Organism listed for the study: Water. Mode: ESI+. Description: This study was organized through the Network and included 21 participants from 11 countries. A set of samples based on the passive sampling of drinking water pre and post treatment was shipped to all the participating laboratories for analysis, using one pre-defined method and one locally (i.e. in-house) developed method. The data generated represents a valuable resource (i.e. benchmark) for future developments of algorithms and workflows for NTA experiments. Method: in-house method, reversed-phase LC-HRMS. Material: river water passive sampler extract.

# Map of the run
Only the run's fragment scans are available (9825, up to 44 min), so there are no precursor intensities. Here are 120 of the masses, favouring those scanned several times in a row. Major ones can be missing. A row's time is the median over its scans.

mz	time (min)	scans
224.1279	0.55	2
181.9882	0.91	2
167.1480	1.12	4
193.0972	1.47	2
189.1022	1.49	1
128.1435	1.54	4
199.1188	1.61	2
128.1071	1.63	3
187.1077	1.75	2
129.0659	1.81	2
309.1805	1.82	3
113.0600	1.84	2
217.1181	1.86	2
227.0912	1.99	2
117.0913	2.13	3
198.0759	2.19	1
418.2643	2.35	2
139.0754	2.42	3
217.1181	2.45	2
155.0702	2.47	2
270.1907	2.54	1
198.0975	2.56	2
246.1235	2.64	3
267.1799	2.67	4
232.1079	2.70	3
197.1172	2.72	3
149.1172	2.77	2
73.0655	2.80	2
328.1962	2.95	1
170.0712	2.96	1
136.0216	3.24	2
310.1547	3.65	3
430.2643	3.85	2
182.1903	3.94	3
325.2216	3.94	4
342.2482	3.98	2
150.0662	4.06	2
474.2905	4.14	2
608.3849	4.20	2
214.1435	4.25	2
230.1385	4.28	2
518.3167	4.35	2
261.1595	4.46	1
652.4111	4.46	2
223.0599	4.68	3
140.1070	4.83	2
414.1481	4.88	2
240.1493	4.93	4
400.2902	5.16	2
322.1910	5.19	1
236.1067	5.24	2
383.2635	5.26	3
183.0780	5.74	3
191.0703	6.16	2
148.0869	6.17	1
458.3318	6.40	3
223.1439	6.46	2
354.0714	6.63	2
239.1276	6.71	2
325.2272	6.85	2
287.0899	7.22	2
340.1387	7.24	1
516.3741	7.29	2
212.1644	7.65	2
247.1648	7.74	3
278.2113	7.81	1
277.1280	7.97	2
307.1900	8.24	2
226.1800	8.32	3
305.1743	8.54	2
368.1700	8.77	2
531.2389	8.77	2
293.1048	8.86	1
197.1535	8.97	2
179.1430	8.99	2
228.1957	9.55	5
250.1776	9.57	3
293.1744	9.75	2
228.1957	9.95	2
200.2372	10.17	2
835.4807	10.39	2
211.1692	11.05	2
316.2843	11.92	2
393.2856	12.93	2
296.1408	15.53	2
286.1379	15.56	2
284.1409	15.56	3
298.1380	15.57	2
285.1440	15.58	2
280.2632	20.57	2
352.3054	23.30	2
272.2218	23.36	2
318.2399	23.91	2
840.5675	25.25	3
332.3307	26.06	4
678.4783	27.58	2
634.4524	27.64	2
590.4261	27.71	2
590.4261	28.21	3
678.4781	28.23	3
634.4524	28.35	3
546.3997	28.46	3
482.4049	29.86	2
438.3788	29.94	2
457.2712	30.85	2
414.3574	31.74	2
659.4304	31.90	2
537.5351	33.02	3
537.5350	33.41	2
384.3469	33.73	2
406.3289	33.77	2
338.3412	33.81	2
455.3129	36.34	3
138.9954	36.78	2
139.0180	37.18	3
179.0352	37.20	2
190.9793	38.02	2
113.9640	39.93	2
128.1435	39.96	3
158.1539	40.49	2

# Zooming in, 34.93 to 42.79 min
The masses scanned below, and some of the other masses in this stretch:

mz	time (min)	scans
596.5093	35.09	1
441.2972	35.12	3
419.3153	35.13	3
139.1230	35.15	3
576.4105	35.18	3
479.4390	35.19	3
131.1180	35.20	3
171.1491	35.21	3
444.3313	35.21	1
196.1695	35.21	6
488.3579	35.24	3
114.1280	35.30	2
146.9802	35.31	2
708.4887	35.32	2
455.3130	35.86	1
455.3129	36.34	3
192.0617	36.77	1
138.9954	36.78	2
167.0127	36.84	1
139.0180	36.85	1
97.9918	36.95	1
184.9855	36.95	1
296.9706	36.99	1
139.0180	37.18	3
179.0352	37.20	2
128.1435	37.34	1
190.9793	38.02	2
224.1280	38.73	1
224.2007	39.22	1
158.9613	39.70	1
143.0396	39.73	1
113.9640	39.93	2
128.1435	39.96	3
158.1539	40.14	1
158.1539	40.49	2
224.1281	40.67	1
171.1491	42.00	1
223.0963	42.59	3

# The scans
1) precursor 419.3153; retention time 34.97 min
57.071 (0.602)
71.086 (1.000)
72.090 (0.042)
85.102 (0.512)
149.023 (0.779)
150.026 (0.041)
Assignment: C26H43O4+; most likely C26H42O4 as [M+H]+. No structure assigned. (p = 0.99).
Peak assignments: 57.071: C4H9+; 71.086: C5H11+; 85.102: C6H13+; 149.023: C8H5O3+

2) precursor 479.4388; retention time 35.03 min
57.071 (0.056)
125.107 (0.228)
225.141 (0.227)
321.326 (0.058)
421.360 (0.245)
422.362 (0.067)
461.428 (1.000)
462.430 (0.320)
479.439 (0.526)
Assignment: Neutral losses: H2O to 461.428. By mass alone: 125.107 C7H13N2+.

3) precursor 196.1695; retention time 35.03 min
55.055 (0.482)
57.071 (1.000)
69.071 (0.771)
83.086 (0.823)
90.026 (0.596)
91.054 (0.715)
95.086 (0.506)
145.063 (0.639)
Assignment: Best ion formula, uncertain: C12H22NO+. (p = 0.87).
Peak assignments: 55.055: C4H7+; 57.071: C4H9+; 69.071: C5H9+; 83.086: C6H11+; 91.054: C7H7+; 95.086: C7H11+

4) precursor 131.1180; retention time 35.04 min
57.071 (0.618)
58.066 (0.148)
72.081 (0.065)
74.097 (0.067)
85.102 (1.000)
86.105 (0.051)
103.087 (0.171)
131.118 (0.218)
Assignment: C6H15N2O+; most likely C6H14N2O as [M+H]+. No structure assigned.

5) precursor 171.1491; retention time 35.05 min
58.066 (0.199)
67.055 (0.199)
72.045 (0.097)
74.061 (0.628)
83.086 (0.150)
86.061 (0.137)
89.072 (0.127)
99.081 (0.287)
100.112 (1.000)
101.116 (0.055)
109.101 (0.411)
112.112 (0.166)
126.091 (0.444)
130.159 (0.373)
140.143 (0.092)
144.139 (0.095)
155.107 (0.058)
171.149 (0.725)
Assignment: C9H19N2O+; most likely C9H18N2O as [M+H]+. No structure assigned. (p = 0.87).
Peak assignments: 58.066: C3H8N+; 67.055: C5H7+; 72.045: C3H6NO+ (loss of C6H13N); 74.061: C3H8NO+ (loss of C6H11N); 83.086: C6H11+ (loss of C3H8N2O); 86.061: C4H8NO+ (loss of C5H11N); 89.072: C3H9N2O+ (loss of C6H10); 99.081: C6H11O+ (loss of C3H8N2); 100.112: C6H14N+ (loss of C3H5NO); 109.101: C8H13+ (loss of CH6N2O); 112.112: C7H14N+ (loss of C2H5NO); 126.091: C7H12NO+ (loss of C2H7N); 144.139: C8H18NO+ (loss of HCN); 171.149: C9H19N2O+ precursor

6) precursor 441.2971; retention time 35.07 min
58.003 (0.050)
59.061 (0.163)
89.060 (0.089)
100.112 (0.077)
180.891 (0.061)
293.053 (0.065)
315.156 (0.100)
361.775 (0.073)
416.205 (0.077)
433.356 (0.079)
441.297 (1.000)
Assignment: Composition C26H42NaO4+; not identified further. This scan alone may not settle the call.

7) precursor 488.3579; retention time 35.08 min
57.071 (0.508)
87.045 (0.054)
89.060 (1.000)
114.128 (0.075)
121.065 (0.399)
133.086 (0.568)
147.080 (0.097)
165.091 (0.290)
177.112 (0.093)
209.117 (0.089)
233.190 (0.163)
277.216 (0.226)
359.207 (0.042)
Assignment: [M+NH4]+ of C26H46O7, probably CC(C)(C)CC(C)(C)c1ccc(OCCOCCOCCOCCOCCOCCO)cc1. (p = 0.77).
Peak assignments: 57.071: C4H9+; 87.045: C4H7O2+; 121.065: C8H9O+; 147.080: C10H11O+; 165.091: C10H13O2+; 209.117: C12H17O3+; 233.190: C16H25O+; 359.207: C18H31O7+
Candidates for C26H46O7 [M+NH4]+, with the chance of each: CC(C)(C)CC(C)(C)c1ccc(OCCOCCOCCOCCOCCOCCO)cc1 77%; other 23%

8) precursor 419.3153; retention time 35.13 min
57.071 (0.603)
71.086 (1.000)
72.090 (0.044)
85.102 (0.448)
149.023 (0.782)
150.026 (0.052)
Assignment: C26H43O4+; most likely C26H42O4 as [M+H]+. No structure assigned. (p = 0.99). Class: Benzene and substituted derivatives.
Peak assignments: 57.071: C4H9+; 71.086: C5H11+; 85.102: C6H13+; 149.023: C8H5O3+

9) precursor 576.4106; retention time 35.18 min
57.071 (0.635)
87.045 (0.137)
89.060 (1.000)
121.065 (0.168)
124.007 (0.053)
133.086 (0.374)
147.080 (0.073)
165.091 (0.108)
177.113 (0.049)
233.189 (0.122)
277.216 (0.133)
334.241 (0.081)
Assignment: [M+NH4]+ of C30H54O9; best candidate, uncertain: Anapoe-X-114, CC(C)(C)CC(C)(C)c1ccc(OCCOCCOCCOCCOCCOCCOCCOCCO)cc1. (p = 0.52).
Peak assignments: 57.071: C4H9+; 87.045: C4H7O2+; 89.060: C4H9O2+; 121.065: C8H9O+; 133.086: C6H13O3+; 147.080: C10H11O+; 165.091: C10H13O2+; 177.113: C8H17O4+; 233.189: C16H25O+; 277.216: C18H29O2+
Candidates for C30H54O9 [M+NH4]+, with the chance of each: Anapoe-X-114, CC(C)(C)CC(C)(C)c1ccc(OCCOCCOCCOCCOCCOCCOCCOCCO)cc1 52%; CCCCCCCCc1ccc(OCCOCCOCCOCCOCCOCCOCCOCCO)cc1 11%; other 37%

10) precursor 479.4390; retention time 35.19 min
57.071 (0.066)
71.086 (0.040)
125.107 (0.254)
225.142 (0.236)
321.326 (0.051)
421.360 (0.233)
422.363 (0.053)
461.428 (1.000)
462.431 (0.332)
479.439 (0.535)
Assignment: Neutral losses: H2O to 461.428. By mass alone: 125.107 C7H13N2+.

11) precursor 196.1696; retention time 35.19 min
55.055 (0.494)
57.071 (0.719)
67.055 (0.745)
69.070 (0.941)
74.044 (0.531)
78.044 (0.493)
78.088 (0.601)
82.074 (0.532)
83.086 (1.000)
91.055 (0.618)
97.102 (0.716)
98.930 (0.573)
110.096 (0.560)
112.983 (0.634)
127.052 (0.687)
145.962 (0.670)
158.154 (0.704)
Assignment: Best ion formula, uncertain: C12H22NO+. (p = 0.83).
Peak assignments: 55.055: C4H7+; 57.071: C4H9+; 67.055: C5H7+; 69.070: C5H9+; 83.086: C6H11+; 91.055: C7H7+; 97.102: C7H13+ (loss of C5H9NO); 110.096: C7H12N+ (loss of C5H10O); 158.154: C9H20NO+ (loss of C3H2)

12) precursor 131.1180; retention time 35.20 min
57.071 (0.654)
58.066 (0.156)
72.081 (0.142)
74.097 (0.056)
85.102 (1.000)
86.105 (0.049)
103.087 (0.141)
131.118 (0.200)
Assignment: C6H15N2O+; most likely C6H14N2O as [M+H]+. No structure assigned. (p = 0.93).
Peak assignments: 57.071: C4H9+ (loss of C2H6N2O); 58.066: C3H8N+ (loss of C3H7NO); 72.081: C4H10N+ (loss of C2H5NO); 74.097: C4H12N+ (loss of C2H3NO); 103.087: C4H11N2O+ (loss of C2H4); 131.118: C6H15N2O+ precursor
Candidates for C6H14N2O [M+H]+, with the chance of each: N-butyl-N-ethylnitrous amide, CCCCN(CC)N=O 31%; other 69%

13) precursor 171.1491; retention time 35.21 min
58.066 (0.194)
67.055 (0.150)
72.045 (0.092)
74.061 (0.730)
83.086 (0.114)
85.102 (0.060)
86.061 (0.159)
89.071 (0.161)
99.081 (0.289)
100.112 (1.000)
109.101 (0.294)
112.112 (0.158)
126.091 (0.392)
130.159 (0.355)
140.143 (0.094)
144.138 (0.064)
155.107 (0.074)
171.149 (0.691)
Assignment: C9H19N2O+; most likely C9H18N2O as [M+H]+. No structure assigned. (p = 0.87).
Peak assignments: 58.066: C3H8N+; 67.055: C5H7+; 72.045: C3H6NO+ (loss of C6H13N); 74.061: C3H8NO+ (loss of C6H11N); 83.086: C6H11+ (loss of C3H8N2O); 85.102: C6H13+ (loss of C3H6N2O); 86.061: C4H8NO+ (loss of C5H11N); 89.071: C3H9N2O+ (loss of C6H10); 99.081: C6H11O+ (loss of C3H8N2); 100.112: C6H14N+ (loss of C3H5NO); 109.101: C8H13+ (loss of CH6N2O); 112.112: C7H14N+ (loss of C2H5NO); 126.091: C7H12NO+ (loss of C2H7N); 144.138: C8H18NO+ (loss of HCN); 171.149: C9H19N2O+ precursor

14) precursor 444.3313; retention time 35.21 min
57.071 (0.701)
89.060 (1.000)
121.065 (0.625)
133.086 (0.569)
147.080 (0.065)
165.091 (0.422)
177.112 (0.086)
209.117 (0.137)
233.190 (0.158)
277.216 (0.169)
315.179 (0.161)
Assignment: [M+NH4]+ of C24H42O6, probably CC(C)(C)CC(C)(C)c1ccc(OCCOCCOCCOCCOCCO)cc1. (p = 0.75).
Peak assignments: 57.071: C4H9+; 121.065: C8H9O+; 147.080: C10H11O+; 165.091: C10H13O2+; 209.117: C12H17O3+; 233.190: C16H25O+
Candidates for C24H42O6 [M+NH4]+, with the chance of each: CC(C)(C)CC(C)(C)c1ccc(OCCOCCOCCOCCOCCO)cc1 75%; other 25%

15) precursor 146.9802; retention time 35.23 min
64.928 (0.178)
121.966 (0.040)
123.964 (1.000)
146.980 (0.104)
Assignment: Reads as inorganic or metal-containing ion. (p = 0.80)

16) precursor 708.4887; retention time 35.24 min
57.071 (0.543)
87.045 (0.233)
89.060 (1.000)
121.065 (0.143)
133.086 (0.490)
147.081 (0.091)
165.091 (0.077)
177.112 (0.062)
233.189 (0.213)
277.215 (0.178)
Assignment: [M+NH4]+ of C36H66O12, probably Octoxynol-11, CC(C)(C)CC(C)(C)c1ccc(OCCOCCOCCOCCOCCOCCOCCOCCOCCOCCOCCO)cc1. (p = 0.76).
Peak assignments: 57.071: C4H9+; 87.045: C4H7O2+; 89.060: C4H9O2+; 121.065: C8H9O+; 133.086: C6H13O3+; 147.081: C10H11O+; 165.091: C10H13O2+; 177.112: C8H17O4+; 233.189: C16H25O+; 277.215: C18H29O2+
Candidates for C36H66O12 [M+NH4]+, with the chance of each: Octoxynol-11, CC(C)(C)CC(C)(C)c1ccc(OCCOCCOCCOCCOCCOCCOCCOCCOCCOCCOCCO)cc1 76%; CCCCCCCCc1ccc(OCCOCCOCCOCCOCCOCCOCCOCCOCCOCCOCCO)cc1 3%; other 21%

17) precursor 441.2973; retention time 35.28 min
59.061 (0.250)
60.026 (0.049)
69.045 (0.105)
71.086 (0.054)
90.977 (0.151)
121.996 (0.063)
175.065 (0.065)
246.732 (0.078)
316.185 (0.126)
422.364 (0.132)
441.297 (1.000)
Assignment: Composition C26H42NaO4+; not identified further. This scan alone may not settle the call.

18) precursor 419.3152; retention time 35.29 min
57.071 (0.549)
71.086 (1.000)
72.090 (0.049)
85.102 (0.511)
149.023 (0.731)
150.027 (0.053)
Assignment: C26H43O4+; most likely C26H42O4 as [M+H]+. No structure assigned. (p = 0.98).
Peak assignments: 57.071: C4H9+; 71.086: C5H11+; 85.102: C6H13+; 149.023: C8H5O3+

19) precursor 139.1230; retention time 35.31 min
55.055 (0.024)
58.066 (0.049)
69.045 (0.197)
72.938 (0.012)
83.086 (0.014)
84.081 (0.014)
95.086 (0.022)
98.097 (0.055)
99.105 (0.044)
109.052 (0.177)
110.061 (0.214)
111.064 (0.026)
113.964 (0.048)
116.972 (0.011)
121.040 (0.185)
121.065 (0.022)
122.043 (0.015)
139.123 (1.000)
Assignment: Best ion formula, uncertain: C8H15N2+. The call may need more than this one scan.

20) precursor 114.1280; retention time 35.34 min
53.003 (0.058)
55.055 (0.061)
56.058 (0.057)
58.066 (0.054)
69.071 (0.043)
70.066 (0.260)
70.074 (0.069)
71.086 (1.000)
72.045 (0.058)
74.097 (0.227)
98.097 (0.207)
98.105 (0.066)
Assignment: Best ion formula, uncertain: C7H16N+. (p = 0.67).
Peak assignments: 55.055: C4H7+ (loss of C3H9N); 58.066: C3H8N+ (loss of C4H8); 69.071: C5H9+ (loss of C2H7N); 70.066: C4H8N+ (loss of C3H8); 71.086: C5H11+ (loss of C2H5N); 74.097: C4H12N+ (loss of C3H4); 98.097: C6H12N+ (loss of CH4)

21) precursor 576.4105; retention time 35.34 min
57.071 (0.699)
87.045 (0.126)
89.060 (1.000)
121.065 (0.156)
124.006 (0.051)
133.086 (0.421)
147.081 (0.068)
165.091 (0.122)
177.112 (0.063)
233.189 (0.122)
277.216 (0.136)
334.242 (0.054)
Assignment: [M+NH4]+ of C30H54O9, probably Anapoe-X-114, CC(C)(C)CC(C)(C)c1ccc(OCCOCCOCCOCCOCCOCCOCCOCCO)cc1. (p = 0.72). Class: Benzene and substituted derivatives.
Peak assignments: 57.071: C4H9+; 87.045: C4H7O2+; 89.060: C4H9O2+; 121.065: C8H9O+; 133.086: C6H13O3+; 147.081: C10H11O+; 165.091: C10H13O2+; 177.112: C8H17O4+; 233.189: C16H25O+; 277.216: C18H29O2+
Candidates for C30H54O9 [M+NH4]+, with the chance of each: Anapoe-X-114, CC(C)(C)CC(C)(C)c1ccc(OCCOCCOCCOCCOCCOCCOCCOCCO)cc1 72%; other 28%

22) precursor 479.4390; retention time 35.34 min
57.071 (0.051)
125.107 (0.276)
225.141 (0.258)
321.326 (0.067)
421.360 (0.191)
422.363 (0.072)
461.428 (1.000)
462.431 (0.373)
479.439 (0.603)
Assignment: Neutral losses: H2O to 461.428. By mass alone: 125.107 C7H13N2+.

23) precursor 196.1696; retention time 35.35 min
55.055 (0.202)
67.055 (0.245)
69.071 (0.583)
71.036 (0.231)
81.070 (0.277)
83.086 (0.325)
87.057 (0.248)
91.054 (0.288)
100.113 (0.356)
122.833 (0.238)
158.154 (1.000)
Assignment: Best ion formula, uncertain: C12H22NO+. (p = 0.85).
Peak assignments: 55.055: C4H7+; 67.055: C5H7+; 69.071: C5H9+; 81.070: C6H9+; 83.086: C6H11+; 91.054: C7H7+; 100.113: C6H14N+ (loss of C6H8O); 158.154: C9H20NO+ (loss of C3H2)
Candidates for C12H21NO [M+H]+, with the chance of each: 2-(azepan-1-yl)cyclohexan-1-one, O=C1CCCCC1N1CCCCCC1 12%; 1-azacyclotridec-3-en-2-one, O=C1C=CCCCCCCCCCN1 6%; other 82%

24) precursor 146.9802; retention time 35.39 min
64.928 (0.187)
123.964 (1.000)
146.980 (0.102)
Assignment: Reads as inorganic or metal-containing ion. (p = 0.80)

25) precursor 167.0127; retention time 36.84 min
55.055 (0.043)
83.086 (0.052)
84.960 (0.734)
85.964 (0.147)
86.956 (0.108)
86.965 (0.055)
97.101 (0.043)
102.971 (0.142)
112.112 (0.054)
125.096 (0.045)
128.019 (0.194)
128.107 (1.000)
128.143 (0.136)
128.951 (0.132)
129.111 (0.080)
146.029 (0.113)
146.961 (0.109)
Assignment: No annotation.

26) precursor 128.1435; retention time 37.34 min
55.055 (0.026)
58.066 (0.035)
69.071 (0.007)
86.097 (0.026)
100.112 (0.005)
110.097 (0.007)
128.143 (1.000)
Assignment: Best ion formula, uncertain: C8H18N+. The call may need more than this one scan. (p = 0.76).
Peak assignments: 55.055: C4H7+ (loss of C4H11N); 58.066: C3H8N+ (loss of C5H10); 69.071: C5H9+ (loss of C3H9N); 86.097: C5H12N+ (loss of C3H6); 100.112: C6H14N+ (loss of C2H4); 128.143: C8H18N+ precursor
Candidates for C8H17N [M+H]+, with the chance of each: N-ethylhex-2-en-1-amine, CCCC=CCNCC 15%; N-Ethyl-hexahydro-1H-azepine, CCN1CCCCCC1 4%; other 81%

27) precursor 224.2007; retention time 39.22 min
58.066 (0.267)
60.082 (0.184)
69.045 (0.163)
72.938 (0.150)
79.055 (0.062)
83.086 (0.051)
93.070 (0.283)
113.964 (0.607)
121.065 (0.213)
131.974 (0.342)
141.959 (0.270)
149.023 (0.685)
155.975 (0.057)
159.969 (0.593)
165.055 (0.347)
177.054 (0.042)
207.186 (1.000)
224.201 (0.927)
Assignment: Best ion formula, uncertain: C14H26NO+. The call may need more than this one scan. Some main peaks are unassigned, so the spectrum may be mixed.

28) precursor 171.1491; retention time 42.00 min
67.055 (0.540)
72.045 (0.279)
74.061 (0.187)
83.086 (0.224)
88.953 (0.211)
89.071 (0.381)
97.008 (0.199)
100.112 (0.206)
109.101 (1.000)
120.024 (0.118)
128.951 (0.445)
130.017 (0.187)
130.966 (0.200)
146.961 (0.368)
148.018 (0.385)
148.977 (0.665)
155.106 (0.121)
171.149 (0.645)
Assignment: C9H19N2O+; most likely C9H18N2O as [M+H]+. No structure assigned. (p = 0.81).
Peak assignments: 67.055: C5H7+; 72.045: C3H6NO+ (loss of C6H13N); 74.061: C3H8NO+ (loss of C6H11N); 83.086: C6H11+ (loss of C3H8N2O); 89.071: C3H9N2O+ (loss of C6H10); 100.112: C6H14N+ (loss of C3H5NO); 109.101: C8H13+ (loss of CH6N2O); 171.149: C9H19N2O+ precursor

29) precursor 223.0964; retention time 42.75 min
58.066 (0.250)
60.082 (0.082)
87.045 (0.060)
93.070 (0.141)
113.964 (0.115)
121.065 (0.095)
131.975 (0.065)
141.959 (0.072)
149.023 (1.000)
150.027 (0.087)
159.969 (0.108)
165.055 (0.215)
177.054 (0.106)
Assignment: Tentatively Diethyl phthalate, CCOC(=O)c1ccccc1C(=O)OCC or a related isomer (C12H14O4, [M+H]+). (p = 0.60).
Peak assignments: 87.045: C4H7O2+; 93.070: C7H9+; 121.065: C8H9O+; 149.023: C8H5O3+ (loss of C4H10O); 165.055: C9H9O3+ (loss of C3H6O); 177.054: C10H9O3+ (loss of C2H6O)
Candidates for C12H14O4 [M+H]+, with the chance of each: Diethyl phthalate, CCOC(=O)c1ccccc1C(=O)OCC 35%; other 65%

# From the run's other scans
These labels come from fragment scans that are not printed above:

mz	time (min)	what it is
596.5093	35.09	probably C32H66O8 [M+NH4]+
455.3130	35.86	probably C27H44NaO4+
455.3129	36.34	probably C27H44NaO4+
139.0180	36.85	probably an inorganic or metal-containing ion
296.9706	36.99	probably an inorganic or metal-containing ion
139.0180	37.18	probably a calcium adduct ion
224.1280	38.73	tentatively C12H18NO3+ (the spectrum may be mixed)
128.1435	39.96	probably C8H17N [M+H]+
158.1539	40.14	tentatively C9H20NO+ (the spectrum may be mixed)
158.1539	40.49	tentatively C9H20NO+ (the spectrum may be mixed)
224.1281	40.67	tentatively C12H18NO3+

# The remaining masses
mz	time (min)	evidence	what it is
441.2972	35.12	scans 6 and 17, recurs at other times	probably C26H42NaO4+ (perhaps background, or a peak's tail)
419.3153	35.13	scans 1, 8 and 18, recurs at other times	probably C26H42O4 [M+H]+ (perhaps background, or a peak's tail)
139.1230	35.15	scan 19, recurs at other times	tentatively C8H15N2+ (perhaps background, or a peak's tail)
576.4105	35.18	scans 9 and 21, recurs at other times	likely Anapoe-X-114, C30H54O9 [M+NH4]+, usually a lab contaminant (perhaps background, or a peak's tail)
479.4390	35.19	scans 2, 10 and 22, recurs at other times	unknown (perhaps background, or a peak's tail)
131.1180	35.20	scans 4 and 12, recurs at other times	probably C6H14N2O [M+H]+ (perhaps background, or a peak's tail)
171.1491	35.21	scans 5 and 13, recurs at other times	probably C9H18N2O [M+H]+ (perhaps background, or a peak's tail)
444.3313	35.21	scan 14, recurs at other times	likely CC(C)(C)CC(C)(C)c1ccc(OCCOCCOCCOCCOCCO)cc1, C24H42O6 [M+NH4]+, usually a lab contaminant (perhaps background, or a peak's tail)
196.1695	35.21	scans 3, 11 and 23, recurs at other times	tentatively C12H22NO+ (perhaps background, or a peak's tail)
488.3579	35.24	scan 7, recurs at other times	likely CC(C)(C)CC(C)(C)c1ccc(OCCOCCOCCOCCOCCOCCO)cc1, C26H46O7 [M+NH4]+, usually a lab contaminant (perhaps background, or a peak's tail)
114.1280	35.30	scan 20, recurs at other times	tentatively C7H16N+ (perhaps background, or a peak's tail)
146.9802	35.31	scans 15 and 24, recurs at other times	probably an inorganic or metal-containing ion (perhaps background, or a peak's tail)
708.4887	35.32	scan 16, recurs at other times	likely Octoxynol-11, C36H66O12 [M+NH4]+, usually a lab contaminant (perhaps background, or a peak's tail)
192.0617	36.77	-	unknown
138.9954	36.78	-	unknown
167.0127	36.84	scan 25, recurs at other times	unknown (perhaps background, or a peak's tail)
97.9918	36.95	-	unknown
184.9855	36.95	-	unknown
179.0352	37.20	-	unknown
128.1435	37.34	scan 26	tentatively C8H18N+
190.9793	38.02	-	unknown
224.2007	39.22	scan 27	tentatively C14H26NO+ (the spectrum may be mixed)
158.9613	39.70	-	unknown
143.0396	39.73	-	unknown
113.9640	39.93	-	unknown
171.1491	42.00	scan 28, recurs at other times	probably C9H18N2O [M+H]+ (perhaps background, or a peak's tail)
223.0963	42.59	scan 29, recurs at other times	tentatively Diethyl phthalate or an isomer, C12H14O4 [M+H]+, usually a lab contaminant (perhaps background, or a peak's tail)